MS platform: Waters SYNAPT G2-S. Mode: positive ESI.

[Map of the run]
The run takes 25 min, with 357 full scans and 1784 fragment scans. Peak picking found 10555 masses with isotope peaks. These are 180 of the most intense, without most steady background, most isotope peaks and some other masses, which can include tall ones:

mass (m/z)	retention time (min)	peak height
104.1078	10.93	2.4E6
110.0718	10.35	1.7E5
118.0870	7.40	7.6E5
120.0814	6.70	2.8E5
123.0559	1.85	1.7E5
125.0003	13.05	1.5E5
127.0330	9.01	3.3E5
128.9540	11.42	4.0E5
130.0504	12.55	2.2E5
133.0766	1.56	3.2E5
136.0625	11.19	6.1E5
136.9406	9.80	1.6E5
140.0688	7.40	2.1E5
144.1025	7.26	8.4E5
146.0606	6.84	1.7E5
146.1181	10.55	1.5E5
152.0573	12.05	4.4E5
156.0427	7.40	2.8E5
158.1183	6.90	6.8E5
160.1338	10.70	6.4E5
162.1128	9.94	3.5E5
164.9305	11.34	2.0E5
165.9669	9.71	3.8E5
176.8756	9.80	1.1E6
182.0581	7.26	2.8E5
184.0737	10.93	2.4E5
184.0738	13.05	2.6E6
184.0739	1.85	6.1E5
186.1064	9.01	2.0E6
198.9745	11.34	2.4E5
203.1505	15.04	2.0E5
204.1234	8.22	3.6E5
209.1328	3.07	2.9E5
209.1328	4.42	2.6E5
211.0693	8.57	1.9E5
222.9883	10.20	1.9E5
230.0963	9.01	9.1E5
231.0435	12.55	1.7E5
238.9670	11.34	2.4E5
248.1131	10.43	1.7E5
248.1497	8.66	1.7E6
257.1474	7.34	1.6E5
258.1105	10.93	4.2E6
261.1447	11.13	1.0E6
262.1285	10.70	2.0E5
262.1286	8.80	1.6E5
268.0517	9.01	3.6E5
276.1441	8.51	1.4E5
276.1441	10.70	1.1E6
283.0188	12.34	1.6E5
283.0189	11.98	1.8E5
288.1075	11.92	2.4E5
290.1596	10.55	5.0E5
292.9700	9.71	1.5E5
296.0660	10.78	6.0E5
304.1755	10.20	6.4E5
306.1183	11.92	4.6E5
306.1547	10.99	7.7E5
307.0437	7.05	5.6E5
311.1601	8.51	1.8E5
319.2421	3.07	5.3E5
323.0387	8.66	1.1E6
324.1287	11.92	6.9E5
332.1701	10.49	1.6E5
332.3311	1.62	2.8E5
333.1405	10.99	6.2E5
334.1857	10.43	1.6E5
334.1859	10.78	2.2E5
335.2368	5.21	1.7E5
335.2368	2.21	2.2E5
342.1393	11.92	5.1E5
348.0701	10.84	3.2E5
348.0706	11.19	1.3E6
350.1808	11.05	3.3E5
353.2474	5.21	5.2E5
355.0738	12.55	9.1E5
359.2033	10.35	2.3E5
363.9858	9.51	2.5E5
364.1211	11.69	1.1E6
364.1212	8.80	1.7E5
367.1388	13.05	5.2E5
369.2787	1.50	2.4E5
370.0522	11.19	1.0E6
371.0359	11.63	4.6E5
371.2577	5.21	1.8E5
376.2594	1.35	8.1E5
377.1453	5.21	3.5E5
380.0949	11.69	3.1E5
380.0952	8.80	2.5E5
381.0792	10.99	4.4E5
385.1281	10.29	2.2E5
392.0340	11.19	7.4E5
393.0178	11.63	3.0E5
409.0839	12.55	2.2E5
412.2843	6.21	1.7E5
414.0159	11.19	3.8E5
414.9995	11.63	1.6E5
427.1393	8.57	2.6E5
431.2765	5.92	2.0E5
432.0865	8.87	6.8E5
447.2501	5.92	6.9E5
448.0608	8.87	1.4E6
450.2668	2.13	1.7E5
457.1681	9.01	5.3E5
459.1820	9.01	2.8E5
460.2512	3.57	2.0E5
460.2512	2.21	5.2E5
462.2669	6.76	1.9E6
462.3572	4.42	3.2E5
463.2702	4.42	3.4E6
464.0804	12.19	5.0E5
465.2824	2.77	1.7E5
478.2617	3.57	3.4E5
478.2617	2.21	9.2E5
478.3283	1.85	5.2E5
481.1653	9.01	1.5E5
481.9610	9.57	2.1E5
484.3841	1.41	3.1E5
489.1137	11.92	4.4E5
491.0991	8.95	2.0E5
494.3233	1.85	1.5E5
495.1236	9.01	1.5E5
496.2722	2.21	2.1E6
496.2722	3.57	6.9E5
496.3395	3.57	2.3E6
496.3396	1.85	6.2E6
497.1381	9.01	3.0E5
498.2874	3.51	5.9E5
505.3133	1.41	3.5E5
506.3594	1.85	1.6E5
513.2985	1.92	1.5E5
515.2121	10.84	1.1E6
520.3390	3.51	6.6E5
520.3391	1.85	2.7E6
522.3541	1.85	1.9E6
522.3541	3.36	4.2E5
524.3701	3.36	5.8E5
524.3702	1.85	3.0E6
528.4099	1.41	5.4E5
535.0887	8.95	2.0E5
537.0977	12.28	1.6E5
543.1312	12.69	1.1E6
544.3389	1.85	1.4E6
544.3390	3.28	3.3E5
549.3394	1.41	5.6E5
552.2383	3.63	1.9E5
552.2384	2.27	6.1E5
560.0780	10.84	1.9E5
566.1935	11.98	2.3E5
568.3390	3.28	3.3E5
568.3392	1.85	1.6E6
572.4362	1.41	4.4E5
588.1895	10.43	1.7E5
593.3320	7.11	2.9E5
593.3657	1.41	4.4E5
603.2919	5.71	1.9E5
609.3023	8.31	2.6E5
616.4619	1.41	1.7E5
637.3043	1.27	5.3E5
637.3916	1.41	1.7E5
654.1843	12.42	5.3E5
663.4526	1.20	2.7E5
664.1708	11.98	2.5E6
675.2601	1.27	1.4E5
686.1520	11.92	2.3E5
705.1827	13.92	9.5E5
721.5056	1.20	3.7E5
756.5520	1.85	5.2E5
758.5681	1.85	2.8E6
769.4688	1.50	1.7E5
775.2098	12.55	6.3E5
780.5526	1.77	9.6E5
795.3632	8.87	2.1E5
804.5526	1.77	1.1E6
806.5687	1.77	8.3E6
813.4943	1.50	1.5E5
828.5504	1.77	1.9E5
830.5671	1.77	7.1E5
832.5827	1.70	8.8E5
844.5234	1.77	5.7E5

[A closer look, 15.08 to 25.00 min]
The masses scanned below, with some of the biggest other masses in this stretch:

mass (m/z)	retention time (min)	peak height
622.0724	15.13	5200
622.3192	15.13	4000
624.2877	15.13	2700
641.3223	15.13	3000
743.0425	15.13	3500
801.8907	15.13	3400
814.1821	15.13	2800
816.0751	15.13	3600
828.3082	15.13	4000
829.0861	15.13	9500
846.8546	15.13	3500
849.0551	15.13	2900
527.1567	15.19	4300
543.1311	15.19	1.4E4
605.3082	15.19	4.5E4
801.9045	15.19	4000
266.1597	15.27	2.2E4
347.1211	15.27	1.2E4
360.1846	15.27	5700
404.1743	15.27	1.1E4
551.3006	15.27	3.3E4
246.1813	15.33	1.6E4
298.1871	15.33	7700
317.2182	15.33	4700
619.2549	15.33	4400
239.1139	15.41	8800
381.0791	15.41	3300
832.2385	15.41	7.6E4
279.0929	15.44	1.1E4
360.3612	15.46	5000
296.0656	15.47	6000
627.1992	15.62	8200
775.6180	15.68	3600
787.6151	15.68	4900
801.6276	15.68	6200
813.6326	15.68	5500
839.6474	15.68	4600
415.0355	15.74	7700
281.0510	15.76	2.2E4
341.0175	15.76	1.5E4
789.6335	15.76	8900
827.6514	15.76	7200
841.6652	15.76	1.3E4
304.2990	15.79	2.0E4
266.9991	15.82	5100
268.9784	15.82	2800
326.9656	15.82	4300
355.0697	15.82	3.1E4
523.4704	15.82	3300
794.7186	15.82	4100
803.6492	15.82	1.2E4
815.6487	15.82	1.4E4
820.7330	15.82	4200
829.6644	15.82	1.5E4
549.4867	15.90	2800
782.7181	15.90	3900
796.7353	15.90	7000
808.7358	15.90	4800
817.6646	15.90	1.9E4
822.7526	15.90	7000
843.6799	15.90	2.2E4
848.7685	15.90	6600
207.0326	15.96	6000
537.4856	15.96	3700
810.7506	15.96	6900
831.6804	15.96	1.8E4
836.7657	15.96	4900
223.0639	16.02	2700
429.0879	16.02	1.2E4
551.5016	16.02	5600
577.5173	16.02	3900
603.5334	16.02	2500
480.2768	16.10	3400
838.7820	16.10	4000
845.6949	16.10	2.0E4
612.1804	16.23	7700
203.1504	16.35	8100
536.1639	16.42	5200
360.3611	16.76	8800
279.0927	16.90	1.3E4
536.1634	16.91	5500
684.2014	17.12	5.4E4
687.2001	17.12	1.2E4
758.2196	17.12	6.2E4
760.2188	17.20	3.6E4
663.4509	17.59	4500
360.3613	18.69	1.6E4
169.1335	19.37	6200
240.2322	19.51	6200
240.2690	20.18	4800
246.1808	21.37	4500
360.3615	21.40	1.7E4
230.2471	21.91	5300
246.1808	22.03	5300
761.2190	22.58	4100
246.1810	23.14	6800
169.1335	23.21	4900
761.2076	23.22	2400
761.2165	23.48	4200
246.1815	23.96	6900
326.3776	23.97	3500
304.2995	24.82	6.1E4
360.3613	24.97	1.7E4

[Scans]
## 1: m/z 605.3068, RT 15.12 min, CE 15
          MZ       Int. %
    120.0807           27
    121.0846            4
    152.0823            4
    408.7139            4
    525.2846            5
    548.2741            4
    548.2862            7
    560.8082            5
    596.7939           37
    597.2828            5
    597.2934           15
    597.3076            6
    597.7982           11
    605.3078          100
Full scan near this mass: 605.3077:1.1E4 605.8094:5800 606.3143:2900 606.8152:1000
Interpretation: Reads as multiply charged ion. This ion alone may not settle the call. The spectrum may be mixed.

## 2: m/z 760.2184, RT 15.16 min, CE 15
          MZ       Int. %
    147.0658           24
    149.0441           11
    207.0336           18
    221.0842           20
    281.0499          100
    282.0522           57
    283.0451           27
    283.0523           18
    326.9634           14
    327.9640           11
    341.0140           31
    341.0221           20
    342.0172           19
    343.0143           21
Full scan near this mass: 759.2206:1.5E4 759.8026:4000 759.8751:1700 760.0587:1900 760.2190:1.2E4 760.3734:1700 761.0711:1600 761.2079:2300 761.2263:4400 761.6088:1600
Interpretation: Reads as siloxane background ion. The spectrum may be mixed.

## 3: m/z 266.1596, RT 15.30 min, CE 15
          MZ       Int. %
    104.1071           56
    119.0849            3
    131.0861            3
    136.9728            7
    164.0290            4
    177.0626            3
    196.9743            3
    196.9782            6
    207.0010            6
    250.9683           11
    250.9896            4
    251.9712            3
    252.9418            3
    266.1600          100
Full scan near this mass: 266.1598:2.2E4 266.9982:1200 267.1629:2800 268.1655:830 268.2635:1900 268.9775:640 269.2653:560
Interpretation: Best ion formula, uncertain: C11H24NO6+. The call may need more than this one scan.
Assigned peaks:
  266.1600 precursor
  131.0861 C10H11+
  119.0849 C9H11+

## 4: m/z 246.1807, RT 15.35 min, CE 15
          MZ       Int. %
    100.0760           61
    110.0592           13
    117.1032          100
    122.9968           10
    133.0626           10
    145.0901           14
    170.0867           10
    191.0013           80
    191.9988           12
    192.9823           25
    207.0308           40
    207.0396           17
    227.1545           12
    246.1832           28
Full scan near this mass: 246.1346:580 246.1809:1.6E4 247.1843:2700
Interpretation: By mass alone: 117.1032 C5H13N2O+, 100.0760 C5H10NO+.

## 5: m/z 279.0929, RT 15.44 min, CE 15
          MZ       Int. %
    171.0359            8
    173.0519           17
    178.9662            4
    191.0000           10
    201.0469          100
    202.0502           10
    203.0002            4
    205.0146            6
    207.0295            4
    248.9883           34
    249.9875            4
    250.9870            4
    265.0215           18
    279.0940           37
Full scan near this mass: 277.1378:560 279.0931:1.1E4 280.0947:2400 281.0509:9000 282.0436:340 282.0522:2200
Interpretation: Tentatively Triphenylphosphine oxide, O=P(c1ccccc1)(c1ccccc1)c1ccccc1 or a related isomer (C18H15OP, [M+H]+).
Assigned peaks:
  279.0940 precursor
  201.0469 C12H10OP+ (C6H6 lost)
Possible structures for C18H15OP [M+H]+ (probability):
  0.28 Triphenylphosphine oxide, O=P(c1ccccc1)(c1ccccc1)c1ccccc1
  0.07 5-phenyl-8,9-dihydrobenzo[b]phosphindole 5-oxide, O=P1(c2ccccc2)C2=C(CCC=C2)c2ccccc21
  0.05 2-diphenylphosphanylphenol, Oc1ccccc1P(c1ccccc1)c1ccccc1
  0.60 something else

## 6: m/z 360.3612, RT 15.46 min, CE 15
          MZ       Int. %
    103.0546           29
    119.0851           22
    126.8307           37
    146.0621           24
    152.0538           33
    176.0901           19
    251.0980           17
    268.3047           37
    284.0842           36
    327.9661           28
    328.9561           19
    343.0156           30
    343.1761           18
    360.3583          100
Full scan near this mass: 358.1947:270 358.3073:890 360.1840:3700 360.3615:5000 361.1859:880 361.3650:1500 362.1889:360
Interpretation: Best ion formula, uncertain: C25H46N+. A better scan would help confirm this. Much of the strong signal is not assigned to this ion. The spectrum may be mixed.

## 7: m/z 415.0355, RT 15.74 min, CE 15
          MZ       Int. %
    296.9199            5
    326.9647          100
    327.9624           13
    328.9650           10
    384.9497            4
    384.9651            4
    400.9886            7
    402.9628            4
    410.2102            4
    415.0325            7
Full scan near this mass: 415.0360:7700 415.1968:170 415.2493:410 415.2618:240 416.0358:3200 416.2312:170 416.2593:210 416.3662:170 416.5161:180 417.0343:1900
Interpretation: Reads as inorganic or metal-containing ion. A better scan would help confirm this.

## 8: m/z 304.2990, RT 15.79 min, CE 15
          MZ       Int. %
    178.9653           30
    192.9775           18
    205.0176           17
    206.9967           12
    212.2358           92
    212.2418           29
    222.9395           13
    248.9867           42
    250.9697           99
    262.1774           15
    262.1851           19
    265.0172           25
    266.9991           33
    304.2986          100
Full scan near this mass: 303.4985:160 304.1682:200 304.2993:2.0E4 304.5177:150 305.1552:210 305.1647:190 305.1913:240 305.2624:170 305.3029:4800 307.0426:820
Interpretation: Best ion formula, uncertain: C21H38N+. Much of the strong signal is not assigned to this ion.

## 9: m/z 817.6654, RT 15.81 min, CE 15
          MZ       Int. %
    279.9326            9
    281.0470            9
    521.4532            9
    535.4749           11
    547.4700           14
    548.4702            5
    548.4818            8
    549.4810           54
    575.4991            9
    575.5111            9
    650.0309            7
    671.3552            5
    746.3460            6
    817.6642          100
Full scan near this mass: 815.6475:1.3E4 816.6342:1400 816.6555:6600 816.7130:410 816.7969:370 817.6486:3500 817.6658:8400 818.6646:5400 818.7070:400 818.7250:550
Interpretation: Best ion formula, uncertain: C49H94KO6+. This ion alone may not settle the call.

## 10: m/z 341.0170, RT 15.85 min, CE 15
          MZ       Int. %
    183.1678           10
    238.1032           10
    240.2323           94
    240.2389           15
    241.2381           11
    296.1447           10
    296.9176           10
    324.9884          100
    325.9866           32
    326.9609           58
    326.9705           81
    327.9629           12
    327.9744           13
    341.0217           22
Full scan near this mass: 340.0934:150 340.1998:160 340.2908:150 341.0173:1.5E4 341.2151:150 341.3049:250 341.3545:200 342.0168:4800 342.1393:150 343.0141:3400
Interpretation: Reads as inorganic or metal-containing ion. A better scan would help confirm this.

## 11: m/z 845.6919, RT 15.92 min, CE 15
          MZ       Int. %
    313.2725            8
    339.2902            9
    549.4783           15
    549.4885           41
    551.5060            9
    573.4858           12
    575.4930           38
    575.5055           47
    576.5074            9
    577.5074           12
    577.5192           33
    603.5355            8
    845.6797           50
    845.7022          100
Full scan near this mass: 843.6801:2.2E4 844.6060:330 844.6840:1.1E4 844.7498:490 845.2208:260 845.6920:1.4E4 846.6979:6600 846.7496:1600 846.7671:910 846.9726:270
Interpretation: Unassigned.

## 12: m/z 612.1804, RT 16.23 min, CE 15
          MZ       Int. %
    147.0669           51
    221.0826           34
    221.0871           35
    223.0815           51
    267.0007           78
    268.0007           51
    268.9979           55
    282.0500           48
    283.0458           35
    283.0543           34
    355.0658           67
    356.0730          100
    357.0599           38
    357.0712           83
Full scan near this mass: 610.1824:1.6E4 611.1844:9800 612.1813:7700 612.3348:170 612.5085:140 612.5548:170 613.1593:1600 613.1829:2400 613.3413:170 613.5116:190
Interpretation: Reads as siloxane background ion. A better scan would help confirm this.

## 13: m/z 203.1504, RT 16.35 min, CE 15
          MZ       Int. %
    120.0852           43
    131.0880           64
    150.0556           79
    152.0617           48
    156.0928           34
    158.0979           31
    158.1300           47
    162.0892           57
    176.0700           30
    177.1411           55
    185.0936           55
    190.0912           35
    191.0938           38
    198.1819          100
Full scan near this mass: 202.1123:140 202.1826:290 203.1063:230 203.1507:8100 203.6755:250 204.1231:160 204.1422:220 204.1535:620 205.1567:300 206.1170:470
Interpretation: Neutral losses: CH3NO to 158.1300.

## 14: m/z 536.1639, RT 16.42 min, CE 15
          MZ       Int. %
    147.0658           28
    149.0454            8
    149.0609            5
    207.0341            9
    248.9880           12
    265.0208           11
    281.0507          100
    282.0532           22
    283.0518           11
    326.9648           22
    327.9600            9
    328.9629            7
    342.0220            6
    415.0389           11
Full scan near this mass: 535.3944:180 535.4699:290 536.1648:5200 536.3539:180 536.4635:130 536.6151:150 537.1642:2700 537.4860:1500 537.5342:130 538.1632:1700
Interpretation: Reads as siloxane background ion.

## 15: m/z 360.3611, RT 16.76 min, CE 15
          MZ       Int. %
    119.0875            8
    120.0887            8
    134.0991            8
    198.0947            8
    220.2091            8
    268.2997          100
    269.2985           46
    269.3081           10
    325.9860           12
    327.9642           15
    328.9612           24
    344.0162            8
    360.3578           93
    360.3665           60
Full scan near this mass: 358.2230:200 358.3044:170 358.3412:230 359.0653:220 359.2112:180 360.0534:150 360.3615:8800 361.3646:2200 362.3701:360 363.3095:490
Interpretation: Tentatively Cetalkonium, CCCCCCCCCCCCCCCC[N+](C)(C)Cc1ccccc1 or a related isomer (C25H46N, [M]+).
Assigned peaks:
  360.3665 precursor
  268.2997 C18H38N+ (C7H8 lost)

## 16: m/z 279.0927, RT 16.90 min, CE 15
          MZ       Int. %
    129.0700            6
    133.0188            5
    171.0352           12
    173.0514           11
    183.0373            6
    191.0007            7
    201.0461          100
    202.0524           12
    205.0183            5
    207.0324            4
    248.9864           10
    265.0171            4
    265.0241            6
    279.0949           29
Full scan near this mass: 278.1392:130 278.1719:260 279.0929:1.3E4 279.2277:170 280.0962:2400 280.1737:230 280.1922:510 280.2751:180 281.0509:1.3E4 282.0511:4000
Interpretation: [M+H]+ of C18H15OP; best candidate, uncertain: Triphenylphosphine oxide, O=P(c1ccccc1)(c1ccccc1)c1ccccc1. A better scan would help confirm this.
Assigned peaks:
  279.0949 precursor
  201.0461 C12H10OP+ (C6H6 lost)
Possible structures for C18H15OP [M+H]+ (probability):
  0.70 Triphenylphosphine oxide, O=P(c1ccccc1)(c1ccccc1)c1ccccc1
  0.30 something else

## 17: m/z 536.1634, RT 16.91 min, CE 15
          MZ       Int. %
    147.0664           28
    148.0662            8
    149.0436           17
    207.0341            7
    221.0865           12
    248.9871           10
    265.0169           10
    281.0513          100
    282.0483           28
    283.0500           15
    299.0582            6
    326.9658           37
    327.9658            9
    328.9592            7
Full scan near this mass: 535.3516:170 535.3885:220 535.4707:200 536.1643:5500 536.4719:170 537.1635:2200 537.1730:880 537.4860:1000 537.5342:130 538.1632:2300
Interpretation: Reads as siloxane background ion.

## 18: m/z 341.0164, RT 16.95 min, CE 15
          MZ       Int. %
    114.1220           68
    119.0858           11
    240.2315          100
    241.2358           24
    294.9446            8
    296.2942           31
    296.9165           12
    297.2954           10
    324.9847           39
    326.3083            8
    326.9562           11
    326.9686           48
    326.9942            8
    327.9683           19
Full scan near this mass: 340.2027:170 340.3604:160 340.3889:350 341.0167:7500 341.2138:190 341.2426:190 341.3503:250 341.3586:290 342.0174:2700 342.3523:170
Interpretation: By mass alone: 119.0858 C9H11+.

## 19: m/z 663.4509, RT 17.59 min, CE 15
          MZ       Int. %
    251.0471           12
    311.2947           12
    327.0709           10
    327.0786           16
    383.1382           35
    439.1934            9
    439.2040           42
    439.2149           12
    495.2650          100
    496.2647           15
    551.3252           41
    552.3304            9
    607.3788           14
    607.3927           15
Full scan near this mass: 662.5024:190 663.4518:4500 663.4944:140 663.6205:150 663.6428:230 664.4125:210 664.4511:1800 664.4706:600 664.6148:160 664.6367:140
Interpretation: Tentatively Tris(2,4-di-tert-butylphenyl)phosphate, CC(C)(C)c1ccc(OP(=O)(Oc2ccc(C(C)(C)C)cc2C(C)(C)C)Oc2ccc(C(C)(C)C)cc2C(C)(C)C)c(C(C)(C)C)c1 or a related isomer (C42H63O4P, [M+H]+). Likely class: Organic phosphoric acids and derivatives.
Assigned peaks:
  607.3927 C38H56O4P+ (C4H8 lost)
  495.2650 C30H40O4P+ (C12H24 lost)
  439.2040 C26H32O4P+
  327.0786 C18H16O4P+
  251.0471 C12H12O4P+
Possible structures for C42H63O4P [M+H]+ (probability):
  0.45 Tris(2,4-di-tert-butylphenyl)phosphate, CC(C)(C)c1ccc(OP(=O)(Oc2ccc(C(C)(C)C)cc2C(C)(C)C)Oc2ccc(C(C)(C)C)cc2C(C)(C)C)c(C(C)(C)C)c1
  0.03 tris(2,6-ditert-butylphenyl) phosphate, CC(C)(C)c1cccc(C(C)(C)C)c1OP(=O)(Oc1c(C(C)(C)C)cccc1C(C)(C)C)Oc1c(C(C)(C)C)cccc1C(C)(C)C
  0.52 something else

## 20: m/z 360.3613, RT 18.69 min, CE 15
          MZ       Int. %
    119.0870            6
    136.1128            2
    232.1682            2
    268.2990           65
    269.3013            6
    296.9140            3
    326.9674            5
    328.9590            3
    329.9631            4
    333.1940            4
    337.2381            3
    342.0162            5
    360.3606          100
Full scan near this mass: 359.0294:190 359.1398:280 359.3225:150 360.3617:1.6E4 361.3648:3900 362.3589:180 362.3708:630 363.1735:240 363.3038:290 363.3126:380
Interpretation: Ranked ion formulas (unconfirmed): C25H46N+ 0.10.

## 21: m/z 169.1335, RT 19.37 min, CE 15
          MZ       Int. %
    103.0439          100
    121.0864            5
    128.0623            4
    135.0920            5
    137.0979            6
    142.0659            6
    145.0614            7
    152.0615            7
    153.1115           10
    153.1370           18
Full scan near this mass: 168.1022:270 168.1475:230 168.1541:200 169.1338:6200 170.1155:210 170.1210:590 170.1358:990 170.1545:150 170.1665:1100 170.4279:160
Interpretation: Unknown.

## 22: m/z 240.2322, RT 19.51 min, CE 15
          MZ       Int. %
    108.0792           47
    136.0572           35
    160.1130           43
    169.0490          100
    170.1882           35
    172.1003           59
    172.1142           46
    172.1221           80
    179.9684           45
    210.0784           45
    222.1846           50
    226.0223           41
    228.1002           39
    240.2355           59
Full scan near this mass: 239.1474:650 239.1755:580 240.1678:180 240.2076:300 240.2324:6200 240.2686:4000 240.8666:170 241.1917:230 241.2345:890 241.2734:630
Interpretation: No annotation. The spectrum may be mixed.

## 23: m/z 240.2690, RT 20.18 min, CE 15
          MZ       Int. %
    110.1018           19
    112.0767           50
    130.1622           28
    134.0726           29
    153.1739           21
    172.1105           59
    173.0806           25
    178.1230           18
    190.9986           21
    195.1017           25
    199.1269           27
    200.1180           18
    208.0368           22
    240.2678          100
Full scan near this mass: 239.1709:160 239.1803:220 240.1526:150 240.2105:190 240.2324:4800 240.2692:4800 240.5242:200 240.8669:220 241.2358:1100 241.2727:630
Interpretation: Best ion formula, uncertain: C16H34N+. May be an in-source fragment. Much of the strong signal is not assigned to this ion. The spectrum may be mixed.

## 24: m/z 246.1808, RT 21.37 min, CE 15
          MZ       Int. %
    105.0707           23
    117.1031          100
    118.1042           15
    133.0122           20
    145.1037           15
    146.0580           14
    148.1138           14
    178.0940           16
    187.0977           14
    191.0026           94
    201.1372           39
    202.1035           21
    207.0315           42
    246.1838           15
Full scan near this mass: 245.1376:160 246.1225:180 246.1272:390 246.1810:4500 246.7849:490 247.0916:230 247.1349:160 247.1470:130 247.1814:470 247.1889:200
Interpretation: By mass alone: 117.1031 C5H13N2O+.

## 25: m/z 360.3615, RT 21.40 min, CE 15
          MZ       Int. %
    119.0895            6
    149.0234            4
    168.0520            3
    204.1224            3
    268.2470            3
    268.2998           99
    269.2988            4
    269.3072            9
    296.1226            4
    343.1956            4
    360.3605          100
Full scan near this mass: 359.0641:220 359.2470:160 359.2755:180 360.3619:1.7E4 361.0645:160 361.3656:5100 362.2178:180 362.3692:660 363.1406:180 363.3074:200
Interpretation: Ranked ion formulas (unconfirmed): C25H46N+ 0.47.

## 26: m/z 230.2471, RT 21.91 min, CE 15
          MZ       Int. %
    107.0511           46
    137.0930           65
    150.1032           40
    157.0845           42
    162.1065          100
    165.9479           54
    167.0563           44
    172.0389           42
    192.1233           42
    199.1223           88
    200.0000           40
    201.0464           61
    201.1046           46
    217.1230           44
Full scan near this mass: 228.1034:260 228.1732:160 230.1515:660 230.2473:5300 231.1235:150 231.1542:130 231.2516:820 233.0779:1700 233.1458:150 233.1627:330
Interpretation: Best ion formula, uncertain: C14H32NO+. Much of the strong signal is not assigned to this ion.

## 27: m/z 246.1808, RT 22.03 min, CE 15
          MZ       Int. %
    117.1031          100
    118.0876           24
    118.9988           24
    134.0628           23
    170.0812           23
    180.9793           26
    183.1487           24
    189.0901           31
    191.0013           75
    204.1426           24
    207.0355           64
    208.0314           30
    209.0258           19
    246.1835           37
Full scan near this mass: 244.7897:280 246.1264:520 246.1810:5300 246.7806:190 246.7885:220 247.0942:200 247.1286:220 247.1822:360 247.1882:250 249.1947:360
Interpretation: By mass alone: 117.1031 C5H13N2O+.

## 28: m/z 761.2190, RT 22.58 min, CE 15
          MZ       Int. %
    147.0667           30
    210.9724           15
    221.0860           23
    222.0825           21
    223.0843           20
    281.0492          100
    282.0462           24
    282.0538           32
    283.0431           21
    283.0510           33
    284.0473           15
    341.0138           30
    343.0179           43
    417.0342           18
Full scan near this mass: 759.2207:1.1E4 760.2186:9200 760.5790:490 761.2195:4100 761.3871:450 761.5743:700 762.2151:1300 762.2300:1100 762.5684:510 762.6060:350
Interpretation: Reads as siloxane background ion. The spectrum may be mixed.

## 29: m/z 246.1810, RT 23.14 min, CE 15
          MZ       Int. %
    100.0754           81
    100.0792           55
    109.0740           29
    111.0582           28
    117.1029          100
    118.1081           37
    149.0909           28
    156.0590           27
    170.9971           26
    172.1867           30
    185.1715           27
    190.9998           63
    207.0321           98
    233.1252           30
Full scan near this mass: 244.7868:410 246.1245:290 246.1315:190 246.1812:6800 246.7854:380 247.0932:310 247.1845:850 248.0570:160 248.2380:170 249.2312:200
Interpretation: By mass alone: 117.1029 C5H13N2O+.

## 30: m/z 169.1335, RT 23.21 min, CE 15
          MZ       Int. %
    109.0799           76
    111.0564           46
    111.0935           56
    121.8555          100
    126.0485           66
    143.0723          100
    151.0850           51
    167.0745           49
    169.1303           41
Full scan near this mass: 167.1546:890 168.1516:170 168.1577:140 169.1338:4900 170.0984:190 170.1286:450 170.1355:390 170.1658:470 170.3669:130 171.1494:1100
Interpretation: The ion is C9H17N2O+. A better scan would help confirm this. Much of the strong signal is not assigned to this ion.

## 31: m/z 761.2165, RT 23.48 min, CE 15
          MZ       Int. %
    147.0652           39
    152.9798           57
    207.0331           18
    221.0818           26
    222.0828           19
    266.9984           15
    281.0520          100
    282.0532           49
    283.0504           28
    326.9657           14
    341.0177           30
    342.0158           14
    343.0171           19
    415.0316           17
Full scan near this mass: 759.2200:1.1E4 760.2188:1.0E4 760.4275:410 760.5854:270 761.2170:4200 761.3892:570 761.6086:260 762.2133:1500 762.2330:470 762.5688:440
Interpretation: Reads as siloxane background ion. The spectrum may be mixed.

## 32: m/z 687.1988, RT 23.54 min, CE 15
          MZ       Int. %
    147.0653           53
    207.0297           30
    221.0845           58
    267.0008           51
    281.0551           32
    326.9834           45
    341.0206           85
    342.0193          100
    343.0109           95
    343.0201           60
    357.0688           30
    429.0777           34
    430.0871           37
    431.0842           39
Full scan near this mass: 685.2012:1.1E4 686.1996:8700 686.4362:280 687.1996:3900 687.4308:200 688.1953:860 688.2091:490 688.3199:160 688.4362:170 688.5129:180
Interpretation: Ranked ion formulas (unconfirmed): C25H40N2O18P+ 0.15.

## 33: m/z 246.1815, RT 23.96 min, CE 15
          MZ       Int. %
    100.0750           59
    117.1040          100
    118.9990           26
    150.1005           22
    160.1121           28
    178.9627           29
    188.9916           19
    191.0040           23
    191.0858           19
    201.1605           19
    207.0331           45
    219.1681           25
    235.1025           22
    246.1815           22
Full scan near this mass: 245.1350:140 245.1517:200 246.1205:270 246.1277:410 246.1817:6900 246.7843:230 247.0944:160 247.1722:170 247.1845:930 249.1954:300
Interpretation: Neutral losses: CH3NO to 201.1605.

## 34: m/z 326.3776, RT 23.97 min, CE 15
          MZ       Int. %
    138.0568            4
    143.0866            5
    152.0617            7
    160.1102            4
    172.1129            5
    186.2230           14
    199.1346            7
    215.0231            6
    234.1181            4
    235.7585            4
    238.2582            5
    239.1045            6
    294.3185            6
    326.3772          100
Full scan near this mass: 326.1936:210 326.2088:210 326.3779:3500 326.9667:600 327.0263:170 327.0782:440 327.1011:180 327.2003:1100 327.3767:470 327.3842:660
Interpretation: Best ion formula, uncertain: C22H48N+. The spectrum may be mixed.

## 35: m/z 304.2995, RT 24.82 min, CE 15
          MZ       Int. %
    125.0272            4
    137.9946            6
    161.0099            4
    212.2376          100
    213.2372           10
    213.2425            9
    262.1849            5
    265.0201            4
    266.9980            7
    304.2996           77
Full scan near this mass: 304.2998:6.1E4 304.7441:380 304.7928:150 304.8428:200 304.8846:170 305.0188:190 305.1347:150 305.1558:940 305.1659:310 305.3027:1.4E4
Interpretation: Tentatively Benzododecinium, CCCCCCCCCCCC[N+](C)(C)Cc1ccccc1 or a related isomer (C21H38N, [M]+).
Assigned peaks:
  304.2996 precursor
  212.2376 C14H30N+ (C7H8 lost)

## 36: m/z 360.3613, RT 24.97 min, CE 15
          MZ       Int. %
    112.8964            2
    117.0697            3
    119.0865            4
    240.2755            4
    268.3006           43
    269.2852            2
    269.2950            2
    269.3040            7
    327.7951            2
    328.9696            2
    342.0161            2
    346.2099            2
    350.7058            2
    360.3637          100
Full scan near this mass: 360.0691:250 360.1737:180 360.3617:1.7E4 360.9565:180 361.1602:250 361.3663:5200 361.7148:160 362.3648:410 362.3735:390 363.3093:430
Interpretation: Tentatively Cetalkonium, CCCCCCCCCCCCCCCC[N+](C)(C)Cc1ccccc1 or a related isomer (C25H46N, [M]+).
Assigned peaks:
  360.3637 precursor
  268.3006 C18H38N+ (C7H8 lost)
  119.0865 C9H11+
  117.0697 C9H9+

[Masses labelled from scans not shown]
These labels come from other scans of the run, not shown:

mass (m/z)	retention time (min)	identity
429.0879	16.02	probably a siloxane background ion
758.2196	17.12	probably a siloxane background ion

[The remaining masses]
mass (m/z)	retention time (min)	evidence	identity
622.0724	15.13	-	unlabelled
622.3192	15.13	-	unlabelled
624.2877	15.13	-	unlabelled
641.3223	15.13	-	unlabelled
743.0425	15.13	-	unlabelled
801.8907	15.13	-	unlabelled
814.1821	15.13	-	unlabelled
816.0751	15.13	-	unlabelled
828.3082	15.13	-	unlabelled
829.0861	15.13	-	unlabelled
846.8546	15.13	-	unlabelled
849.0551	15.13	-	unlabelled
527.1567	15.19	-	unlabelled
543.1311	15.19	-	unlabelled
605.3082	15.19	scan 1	probably a multiply charged ion
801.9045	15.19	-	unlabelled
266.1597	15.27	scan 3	tentatively C11H24NO6+
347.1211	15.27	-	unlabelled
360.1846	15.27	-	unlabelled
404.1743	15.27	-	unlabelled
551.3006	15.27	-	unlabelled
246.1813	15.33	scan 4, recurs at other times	unlabelled (perhaps background, or a peak's tail)
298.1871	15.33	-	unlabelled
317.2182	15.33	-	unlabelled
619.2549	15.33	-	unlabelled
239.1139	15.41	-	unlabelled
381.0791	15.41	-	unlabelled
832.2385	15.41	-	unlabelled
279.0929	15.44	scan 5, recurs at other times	tentatively Triphenylphosphine oxide or an isomer, C18H15OP [M+H]+, usually a lab contaminant (perhaps background, or a peak's tail)
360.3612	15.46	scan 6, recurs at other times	tentatively C25H46N+ (the spectrum may be mixed) (perhaps background, or a peak's tail)
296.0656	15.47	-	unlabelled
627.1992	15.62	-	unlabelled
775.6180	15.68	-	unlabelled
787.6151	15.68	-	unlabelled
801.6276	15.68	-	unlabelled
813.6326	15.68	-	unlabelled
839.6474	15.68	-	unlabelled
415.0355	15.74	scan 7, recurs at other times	probably an inorganic or metal-containing ion (perhaps background, or a peak's tail)
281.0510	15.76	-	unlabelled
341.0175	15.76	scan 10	probably an inorganic or metal-containing ion
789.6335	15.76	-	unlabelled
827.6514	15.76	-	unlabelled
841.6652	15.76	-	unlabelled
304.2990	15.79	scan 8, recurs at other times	tentatively C21H38N+ (the spectrum may be mixed) (perhaps background, or a peak's tail)
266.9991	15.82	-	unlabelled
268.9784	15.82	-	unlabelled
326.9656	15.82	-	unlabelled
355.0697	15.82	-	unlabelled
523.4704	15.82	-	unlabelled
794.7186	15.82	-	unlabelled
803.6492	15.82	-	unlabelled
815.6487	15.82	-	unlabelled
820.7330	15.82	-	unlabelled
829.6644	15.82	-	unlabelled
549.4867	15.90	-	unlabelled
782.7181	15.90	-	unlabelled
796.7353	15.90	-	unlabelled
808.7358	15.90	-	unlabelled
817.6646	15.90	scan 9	tentatively C49H94KO6+
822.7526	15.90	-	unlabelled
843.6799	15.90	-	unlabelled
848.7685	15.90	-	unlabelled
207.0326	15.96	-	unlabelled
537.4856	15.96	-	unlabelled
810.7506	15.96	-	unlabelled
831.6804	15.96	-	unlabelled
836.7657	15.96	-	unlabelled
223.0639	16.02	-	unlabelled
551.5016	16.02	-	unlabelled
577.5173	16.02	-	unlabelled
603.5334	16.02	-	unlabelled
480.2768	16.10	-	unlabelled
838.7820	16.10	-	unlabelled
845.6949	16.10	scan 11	unlabelled
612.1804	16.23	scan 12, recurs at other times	probably a siloxane background ion (perhaps background, or a peak's tail)
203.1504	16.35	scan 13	unlabelled
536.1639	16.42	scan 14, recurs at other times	probably a siloxane background ion (perhaps background, or a peak's tail)
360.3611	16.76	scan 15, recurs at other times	tentatively Cetalkonium or an isomer, C25H46N [M]+, usually a lab contaminant (perhaps background, or a peak's tail)
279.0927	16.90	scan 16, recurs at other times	tentatively Triphenylphosphine oxide, C18H15OP [M+H]+, usually a lab contaminant (perhaps background, or a peak's tail)
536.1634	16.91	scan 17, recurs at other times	probably a siloxane background ion (perhaps background, or a peak's tail)
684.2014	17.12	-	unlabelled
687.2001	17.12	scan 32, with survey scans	probably an isotope peak of 684.2014
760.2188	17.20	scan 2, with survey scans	probably an isotope peak of 758.2196
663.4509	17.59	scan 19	tentatively Tris(2,4-di-tert-butylphenyl)phosphate or an isomer, C42H63O4P [M+H]+, usually a lab contaminant
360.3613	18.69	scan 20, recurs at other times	unlabelled (perhaps background, or a peak's tail)
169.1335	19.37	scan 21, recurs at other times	unlabelled (perhaps background, or a peak's tail)
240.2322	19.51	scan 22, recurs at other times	unlabelled (perhaps background, or a peak's tail)
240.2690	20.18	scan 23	tentatively C16H34N+ (the spectrum may be mixed)
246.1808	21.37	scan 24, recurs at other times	unlabelled (perhaps background, or a peak's tail)
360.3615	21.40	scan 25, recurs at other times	unlabelled (perhaps background, or a peak's tail)
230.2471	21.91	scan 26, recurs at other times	tentatively C14H32NO+ (the spectrum may be mixed) (perhaps background, or a peak's tail)
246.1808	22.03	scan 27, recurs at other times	unlabelled (perhaps background, or a peak's tail)
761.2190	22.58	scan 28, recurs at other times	probably a siloxane background ion (perhaps background, or a peak's tail)
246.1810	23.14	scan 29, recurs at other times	unlabelled (perhaps background, or a peak's tail)
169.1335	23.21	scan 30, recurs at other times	probably C9H17N2O+ (the spectrum may be mixed) (perhaps background, or a peak's tail)
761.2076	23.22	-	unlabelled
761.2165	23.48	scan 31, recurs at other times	probably a siloxane background ion (perhaps background, or a peak's tail)
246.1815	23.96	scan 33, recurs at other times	unlabelled (perhaps background, or a peak's tail)
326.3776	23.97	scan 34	tentatively C22H48N+ (the spectrum may be mixed)
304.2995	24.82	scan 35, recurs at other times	tentatively Benzododecinium or an isomer, C21H38N [M]+, usually a lab contaminant (perhaps background, or a peak's tail)
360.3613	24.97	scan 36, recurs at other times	tentatively Cetalkonium or an isomer, C25H46N [M]+, usually a lab contaminant (perhaps background, or a peak's tail)